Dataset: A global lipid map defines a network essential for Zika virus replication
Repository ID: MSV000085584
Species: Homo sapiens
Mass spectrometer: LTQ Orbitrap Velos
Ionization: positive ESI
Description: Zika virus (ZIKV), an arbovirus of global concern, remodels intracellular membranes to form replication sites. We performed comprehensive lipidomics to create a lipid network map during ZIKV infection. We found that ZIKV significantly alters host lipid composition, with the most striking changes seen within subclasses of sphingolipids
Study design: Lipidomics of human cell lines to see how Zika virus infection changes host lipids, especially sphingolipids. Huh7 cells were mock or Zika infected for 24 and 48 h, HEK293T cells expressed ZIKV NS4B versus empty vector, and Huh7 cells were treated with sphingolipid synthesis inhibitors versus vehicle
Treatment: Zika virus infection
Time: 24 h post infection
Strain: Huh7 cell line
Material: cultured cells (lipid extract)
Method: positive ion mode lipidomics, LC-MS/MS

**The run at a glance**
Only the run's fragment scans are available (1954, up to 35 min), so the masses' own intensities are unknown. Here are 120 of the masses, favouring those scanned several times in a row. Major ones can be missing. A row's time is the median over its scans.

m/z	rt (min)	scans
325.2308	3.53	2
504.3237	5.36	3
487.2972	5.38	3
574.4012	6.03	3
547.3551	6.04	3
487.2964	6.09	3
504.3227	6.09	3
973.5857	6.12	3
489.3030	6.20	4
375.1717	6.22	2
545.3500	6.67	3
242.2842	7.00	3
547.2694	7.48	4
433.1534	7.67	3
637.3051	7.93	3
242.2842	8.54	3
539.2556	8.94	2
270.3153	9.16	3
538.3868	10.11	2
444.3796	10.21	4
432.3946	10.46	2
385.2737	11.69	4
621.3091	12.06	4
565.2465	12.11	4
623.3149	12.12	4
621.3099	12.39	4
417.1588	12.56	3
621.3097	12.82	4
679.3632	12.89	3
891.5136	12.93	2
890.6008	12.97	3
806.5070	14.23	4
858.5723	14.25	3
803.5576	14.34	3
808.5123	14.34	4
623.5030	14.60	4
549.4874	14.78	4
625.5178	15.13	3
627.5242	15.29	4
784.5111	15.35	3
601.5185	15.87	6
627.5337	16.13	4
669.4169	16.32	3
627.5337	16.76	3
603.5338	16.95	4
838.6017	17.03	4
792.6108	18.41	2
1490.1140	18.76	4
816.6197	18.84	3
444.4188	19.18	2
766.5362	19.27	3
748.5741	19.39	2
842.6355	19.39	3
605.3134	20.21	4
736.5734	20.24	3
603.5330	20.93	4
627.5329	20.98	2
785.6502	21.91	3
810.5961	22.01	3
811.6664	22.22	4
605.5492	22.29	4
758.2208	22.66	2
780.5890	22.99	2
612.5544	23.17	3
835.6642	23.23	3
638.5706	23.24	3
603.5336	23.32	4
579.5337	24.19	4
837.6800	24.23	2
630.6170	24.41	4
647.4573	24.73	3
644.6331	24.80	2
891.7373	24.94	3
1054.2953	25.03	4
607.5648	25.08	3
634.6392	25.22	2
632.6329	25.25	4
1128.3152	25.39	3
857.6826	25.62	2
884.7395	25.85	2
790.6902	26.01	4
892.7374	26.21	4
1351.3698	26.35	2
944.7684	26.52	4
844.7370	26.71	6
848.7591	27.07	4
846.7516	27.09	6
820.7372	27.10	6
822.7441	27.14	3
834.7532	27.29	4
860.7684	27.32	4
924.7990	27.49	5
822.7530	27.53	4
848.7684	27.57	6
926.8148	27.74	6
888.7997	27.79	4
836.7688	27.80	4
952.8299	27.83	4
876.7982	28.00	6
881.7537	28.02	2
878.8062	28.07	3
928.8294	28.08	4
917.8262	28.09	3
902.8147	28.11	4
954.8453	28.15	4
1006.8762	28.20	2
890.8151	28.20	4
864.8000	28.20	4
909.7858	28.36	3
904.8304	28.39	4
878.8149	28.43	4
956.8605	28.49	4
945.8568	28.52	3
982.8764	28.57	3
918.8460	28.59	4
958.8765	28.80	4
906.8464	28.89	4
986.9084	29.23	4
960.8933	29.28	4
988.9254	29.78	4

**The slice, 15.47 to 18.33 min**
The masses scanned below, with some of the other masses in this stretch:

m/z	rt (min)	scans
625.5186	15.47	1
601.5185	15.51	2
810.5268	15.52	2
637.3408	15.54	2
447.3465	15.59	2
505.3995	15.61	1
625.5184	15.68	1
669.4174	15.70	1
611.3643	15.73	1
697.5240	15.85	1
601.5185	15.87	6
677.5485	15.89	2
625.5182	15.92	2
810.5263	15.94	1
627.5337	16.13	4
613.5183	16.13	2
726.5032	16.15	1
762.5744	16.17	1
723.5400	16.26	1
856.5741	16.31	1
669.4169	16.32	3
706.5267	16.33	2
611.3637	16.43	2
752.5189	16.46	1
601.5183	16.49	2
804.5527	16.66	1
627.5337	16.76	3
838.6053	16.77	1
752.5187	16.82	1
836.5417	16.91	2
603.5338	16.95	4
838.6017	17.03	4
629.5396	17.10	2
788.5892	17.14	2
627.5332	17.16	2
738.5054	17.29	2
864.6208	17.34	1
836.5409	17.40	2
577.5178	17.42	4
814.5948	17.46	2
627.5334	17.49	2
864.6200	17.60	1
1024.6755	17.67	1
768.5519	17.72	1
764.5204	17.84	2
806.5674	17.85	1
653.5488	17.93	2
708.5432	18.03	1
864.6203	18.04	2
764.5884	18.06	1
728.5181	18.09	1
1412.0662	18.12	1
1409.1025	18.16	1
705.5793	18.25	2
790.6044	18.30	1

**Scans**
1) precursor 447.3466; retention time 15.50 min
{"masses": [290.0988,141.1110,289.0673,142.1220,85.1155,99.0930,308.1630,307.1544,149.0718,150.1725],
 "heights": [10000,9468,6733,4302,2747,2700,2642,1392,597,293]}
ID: Best ion formula, uncertain: C28H47O4+. A better scan would help confirm this. Much of the strong signal is not assigned to this ion.

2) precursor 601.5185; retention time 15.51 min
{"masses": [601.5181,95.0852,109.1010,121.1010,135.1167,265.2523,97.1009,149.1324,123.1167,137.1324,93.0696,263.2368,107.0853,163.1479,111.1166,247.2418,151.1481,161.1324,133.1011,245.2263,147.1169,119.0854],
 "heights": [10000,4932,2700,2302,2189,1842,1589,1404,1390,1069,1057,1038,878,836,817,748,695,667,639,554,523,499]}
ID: Assigned ions: 265.2523 C18H33O+, 135.1167 C10H15+, 121.1010 C9H13+, 109.1010 C8H13+, 97.1009 C7H13+, 95.0852 C7H11+. Likely formula C39H70O5 ([M+H-H2O]+, ion C39H69O4+).

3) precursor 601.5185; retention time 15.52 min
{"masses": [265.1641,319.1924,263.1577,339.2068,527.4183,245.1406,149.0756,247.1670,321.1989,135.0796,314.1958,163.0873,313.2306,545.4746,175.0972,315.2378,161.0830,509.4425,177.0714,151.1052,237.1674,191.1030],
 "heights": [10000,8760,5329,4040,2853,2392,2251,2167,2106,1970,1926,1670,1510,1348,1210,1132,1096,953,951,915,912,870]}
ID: Best ion formula, uncertain: C39H69O4+. A better scan would help confirm this.

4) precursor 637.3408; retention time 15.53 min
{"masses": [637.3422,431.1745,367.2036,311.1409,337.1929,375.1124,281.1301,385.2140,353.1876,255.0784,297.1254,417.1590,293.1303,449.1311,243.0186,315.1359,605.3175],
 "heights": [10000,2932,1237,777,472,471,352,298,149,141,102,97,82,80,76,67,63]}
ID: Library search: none. Formula candidates: C34H55O7P2+ 0.60. The first would be C34H54O7P2 as [M+H]+. Under C34H55O7P2+: fragment formulas: 431.1745 C20H33O6P2+, 367.2036 C20H32O4P+, 337.1929 C19H30O3P+, 311.1409 C16H24O4P+.

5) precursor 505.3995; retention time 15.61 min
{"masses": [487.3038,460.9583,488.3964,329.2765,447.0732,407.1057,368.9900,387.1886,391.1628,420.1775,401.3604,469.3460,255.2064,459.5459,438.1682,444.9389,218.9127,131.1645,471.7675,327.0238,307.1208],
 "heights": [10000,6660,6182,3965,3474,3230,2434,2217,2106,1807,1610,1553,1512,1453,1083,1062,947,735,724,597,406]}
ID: Best ion formula, uncertain: C30H53N2O4+. A better scan would help confirm this. Much of the strong signal is not assigned to this ion.

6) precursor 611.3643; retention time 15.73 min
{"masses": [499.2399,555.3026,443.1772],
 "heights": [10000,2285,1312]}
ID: Fragment formulas: 555.3026 C36H44O3P+, 499.2399 C32H36O3P+, 443.1772 C28H28O3P+. Best ion formula, uncertain: C40H52O3P+. Likely class: Benzene and substituted derivatives.
Structure candidates for C40H51O3P [M+H]+, most likely first:
CC(C)(C)c1ccc(OP(Oc2ccc(-c3ccccc3)cc2)Oc2ccc(C(C)(C)C)cc2C(C)(C)C)c(C(C)(C)C)c1 (in silico) (0.10)
not listed (0.90)

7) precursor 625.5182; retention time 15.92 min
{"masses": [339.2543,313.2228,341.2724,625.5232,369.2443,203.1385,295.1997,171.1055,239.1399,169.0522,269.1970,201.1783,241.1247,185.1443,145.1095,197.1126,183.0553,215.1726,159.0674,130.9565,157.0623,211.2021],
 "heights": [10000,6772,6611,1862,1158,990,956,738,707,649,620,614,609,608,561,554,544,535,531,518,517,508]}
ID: Ion formula C41H69O4+; adduct and structure open. A better scan would help confirm this. Much of the strong signal is not assigned to this ion.

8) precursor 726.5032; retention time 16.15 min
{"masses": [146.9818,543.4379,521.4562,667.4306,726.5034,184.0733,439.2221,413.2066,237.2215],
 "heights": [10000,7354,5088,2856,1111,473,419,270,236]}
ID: Assigned product ions: 667.4306 C35H65NaO8P+, 146.9818 C2H5NaO4P+. Likely formula C38H74NO8P ([M+Na]+, ion C38H74NNaO8P+). Likely class: Glycerophospholipids.

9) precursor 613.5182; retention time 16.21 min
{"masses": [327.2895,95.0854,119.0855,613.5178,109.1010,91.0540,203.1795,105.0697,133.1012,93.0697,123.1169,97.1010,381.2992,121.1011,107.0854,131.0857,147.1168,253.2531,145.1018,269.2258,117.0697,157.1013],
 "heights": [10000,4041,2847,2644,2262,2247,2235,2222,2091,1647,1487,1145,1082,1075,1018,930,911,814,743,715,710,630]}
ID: Fragment formulas: 327.2895 C20H39O3+, 95.0854 C7H11+. Best ion formula, uncertain: C40H69O4+.

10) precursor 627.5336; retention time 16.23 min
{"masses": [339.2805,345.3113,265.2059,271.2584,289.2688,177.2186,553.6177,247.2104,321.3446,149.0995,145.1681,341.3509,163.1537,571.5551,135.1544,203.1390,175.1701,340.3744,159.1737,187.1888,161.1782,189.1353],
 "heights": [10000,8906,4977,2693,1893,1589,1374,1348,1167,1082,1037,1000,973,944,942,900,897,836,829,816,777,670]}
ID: Ion formula C41H71O4+; adduct and structure open. A better scan would help confirm this. Much of the strong signal is not assigned to this ion.

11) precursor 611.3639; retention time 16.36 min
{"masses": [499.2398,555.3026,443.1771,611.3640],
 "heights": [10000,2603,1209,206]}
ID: Assigned ions: 555.3026 C36H44O3P+, 499.2398 C32H36O3P+. Best ion formula, uncertain: C40H52O3P+. Likely class: Benzene and substituted derivatives.
Structure candidates for C40H51O3P [M+H]+, most likely first:
CC(C)(C)c1ccc(OP(Oc2ccc(-c3ccccc3)cc2)Oc2ccc(C(C)(C)C)cc2C(C)(C)C)c(C(C)(C)C)c1 (in silico) (0.10)
not listed (0.90)

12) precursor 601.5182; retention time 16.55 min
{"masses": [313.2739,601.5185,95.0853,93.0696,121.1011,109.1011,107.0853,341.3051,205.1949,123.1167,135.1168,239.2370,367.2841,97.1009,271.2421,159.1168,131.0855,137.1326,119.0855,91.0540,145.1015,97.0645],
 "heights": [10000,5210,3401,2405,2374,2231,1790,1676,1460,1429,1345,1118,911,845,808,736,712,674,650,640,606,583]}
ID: Assigned ions: 313.2739 C19H37O3+, 95.0853 C7H11+. Best ion formula, uncertain: C39H69O4+.

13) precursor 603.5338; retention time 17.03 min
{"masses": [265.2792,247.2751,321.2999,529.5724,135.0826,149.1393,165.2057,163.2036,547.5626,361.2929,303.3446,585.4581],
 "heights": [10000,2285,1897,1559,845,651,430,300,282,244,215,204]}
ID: Best ion formula, uncertain: C39H71O4+. A better scan would help confirm this. Much of the strong signal is not assigned to this ion.

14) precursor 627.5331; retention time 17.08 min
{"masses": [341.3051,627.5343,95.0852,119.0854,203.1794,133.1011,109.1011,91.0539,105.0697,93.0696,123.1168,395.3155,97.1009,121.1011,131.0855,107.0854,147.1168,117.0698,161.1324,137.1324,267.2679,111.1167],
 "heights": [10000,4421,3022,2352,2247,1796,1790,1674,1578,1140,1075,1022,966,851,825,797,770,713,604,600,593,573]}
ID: Peaks explained: 341.3051 C21H41O3+, 203.1794 C15H23+, 133.1011 C10H13+, 119.0854 C9H11+, 109.1011 C8H13+, 95.0852 C7H11+. Best ion formula, uncertain: C41H71O4+.

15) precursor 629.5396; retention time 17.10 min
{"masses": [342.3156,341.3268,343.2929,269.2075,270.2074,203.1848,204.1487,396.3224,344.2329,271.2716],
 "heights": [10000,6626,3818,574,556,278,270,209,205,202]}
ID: Best ion formula, uncertain: C41H71O4+. The selected precursor is its M+2 isotope peak.

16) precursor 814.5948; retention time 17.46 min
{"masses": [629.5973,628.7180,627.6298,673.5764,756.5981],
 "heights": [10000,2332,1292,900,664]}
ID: Best ion formula, uncertain: C45H85NO9P+. A better scan would help confirm this.

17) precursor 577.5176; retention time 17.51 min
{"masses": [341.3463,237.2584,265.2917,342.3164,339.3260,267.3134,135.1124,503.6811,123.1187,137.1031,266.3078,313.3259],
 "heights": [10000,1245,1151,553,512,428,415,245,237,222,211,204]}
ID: Best ion formula, uncertain: C37H69O4+. A better scan would help confirm this. Much of the strong signal is not assigned to this ion.

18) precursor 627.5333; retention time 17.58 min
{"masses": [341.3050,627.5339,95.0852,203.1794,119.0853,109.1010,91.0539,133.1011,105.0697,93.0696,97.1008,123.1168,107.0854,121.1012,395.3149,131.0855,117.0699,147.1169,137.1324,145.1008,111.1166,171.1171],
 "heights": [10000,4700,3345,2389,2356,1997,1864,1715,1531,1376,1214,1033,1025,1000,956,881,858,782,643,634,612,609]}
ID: Best ion formula, uncertain: C41H71O4+.

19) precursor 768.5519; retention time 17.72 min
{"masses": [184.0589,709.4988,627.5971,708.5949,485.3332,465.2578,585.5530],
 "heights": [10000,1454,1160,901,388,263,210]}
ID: Best ion formula, uncertain: C43H79NO8P+. A better scan would help confirm this.

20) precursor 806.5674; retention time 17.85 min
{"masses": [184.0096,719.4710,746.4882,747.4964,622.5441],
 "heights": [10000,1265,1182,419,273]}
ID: Best ion formula, uncertain: C46H81NO8P+. A better scan would help confirm this.

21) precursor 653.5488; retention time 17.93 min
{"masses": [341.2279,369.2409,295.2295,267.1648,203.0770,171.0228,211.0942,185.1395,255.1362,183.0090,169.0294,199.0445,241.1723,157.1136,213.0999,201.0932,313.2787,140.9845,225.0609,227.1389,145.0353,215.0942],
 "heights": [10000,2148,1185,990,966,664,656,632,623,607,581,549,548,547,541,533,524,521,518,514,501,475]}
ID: Ion formula C43H73O4+; adduct and structure open. Likely class: Glycerolipids. A better scan would help confirm this.

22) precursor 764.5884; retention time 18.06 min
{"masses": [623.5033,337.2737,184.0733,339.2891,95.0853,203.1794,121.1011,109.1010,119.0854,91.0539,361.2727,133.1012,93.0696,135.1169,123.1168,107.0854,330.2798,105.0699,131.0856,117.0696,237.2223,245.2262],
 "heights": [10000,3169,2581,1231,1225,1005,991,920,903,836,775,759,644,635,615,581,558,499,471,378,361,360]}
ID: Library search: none. Formula: undetermined. Low-mass fragments fit 121.1011 C9H13+, 119.0854 C9H11+, 109.1010 C8H13+, 95.0853 C7H11+, 91.0539 C7H7+.

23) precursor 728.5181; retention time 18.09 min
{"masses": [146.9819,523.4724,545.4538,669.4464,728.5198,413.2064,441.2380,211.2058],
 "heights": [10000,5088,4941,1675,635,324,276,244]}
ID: Peaks explained: 669.4464 C35H67NaO8P+, 523.4724 C33H63O4+, 146.9819 C2H5NaO4P+. Likely formula C38H76NO8P ([M+Na]+, ion C38H76NNaO8P+). Likely class: Glycerophospholipids.

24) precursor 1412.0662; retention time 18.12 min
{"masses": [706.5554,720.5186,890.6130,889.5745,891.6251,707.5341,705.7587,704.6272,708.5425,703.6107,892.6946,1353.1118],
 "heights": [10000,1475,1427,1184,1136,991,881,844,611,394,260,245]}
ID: Ion formula C76H153N2O16P2+; adduct and structure open. This ion alone may not settle the call. Much of the strong signal is not assigned to this ion.

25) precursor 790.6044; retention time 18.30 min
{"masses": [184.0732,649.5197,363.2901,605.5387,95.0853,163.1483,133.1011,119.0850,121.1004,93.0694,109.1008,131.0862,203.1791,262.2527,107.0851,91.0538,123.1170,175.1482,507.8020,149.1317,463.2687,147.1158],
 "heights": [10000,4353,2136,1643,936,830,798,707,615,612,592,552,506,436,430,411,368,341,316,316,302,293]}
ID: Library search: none. Formula: undetermined. Low-mass fragments fit 163.1483 C12H19+, 133.1011 C10H13+, 121.1004 C9H13+, 119.0850 C9H11+, 95.0853 C7H11+.

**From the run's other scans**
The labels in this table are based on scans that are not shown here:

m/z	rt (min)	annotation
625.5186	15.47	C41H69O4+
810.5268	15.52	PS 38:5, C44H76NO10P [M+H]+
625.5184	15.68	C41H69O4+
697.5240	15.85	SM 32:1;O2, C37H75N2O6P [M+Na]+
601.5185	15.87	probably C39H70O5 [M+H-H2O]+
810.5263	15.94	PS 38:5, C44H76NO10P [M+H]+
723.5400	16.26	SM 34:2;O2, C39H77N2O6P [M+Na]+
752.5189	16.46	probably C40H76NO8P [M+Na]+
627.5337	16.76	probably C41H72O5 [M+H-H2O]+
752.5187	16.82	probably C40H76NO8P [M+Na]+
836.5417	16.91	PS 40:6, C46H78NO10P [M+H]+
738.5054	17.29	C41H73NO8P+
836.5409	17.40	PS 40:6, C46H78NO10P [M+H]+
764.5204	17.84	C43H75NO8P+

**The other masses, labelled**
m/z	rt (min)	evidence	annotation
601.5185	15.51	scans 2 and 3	probably C39H70O5 [M+H-H2O]+
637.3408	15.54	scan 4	no label
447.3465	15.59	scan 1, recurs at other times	tentatively C28H47O4+ (the spectrum may be mixed) (perhaps background, or a peak's tail)
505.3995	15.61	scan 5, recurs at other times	tentatively C30H53N2O4+ (the spectrum may be mixed) (perhaps background, or a peak's tail)
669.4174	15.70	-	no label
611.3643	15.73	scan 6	tentatively C40H52O3P+
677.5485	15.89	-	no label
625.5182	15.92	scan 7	probably C41H69O4+ (the spectrum may be mixed)
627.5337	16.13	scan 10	probably C41H71O4+ (the spectrum may be mixed)
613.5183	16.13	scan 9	tentatively C40H69O4+
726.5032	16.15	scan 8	probably C38H74NO8P [M+Na]+
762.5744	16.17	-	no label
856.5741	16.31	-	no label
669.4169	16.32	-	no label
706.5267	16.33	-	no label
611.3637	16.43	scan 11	tentatively C40H52O3P+
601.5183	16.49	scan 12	tentatively C39H69O4+
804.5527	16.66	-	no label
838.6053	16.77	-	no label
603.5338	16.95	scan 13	tentatively C39H71O4+ (the spectrum may be mixed)
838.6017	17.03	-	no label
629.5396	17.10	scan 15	perhaps an isotope peak of C41H71O4+
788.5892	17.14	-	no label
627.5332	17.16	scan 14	tentatively C41H71O4+
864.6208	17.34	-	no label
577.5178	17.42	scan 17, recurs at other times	tentatively C37H69O4+ (the spectrum may be mixed) (perhaps background, or a peak's tail)
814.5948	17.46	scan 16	tentatively C45H85NO9P+
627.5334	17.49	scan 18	tentatively C41H71O4+
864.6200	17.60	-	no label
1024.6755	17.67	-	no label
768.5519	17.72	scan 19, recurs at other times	tentatively C43H79NO8P+ (perhaps background, or a peak's tail)
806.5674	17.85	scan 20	tentatively C46H81NO8P+
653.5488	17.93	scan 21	probably C43H73O4+
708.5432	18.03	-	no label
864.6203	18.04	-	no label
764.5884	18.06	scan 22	no label
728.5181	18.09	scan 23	probably C38H76NO8P [M+Na]+
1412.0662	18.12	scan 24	probably C76H153N2O16P2+ (the spectrum may be mixed)
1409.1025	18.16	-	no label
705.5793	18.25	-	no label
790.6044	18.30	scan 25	no label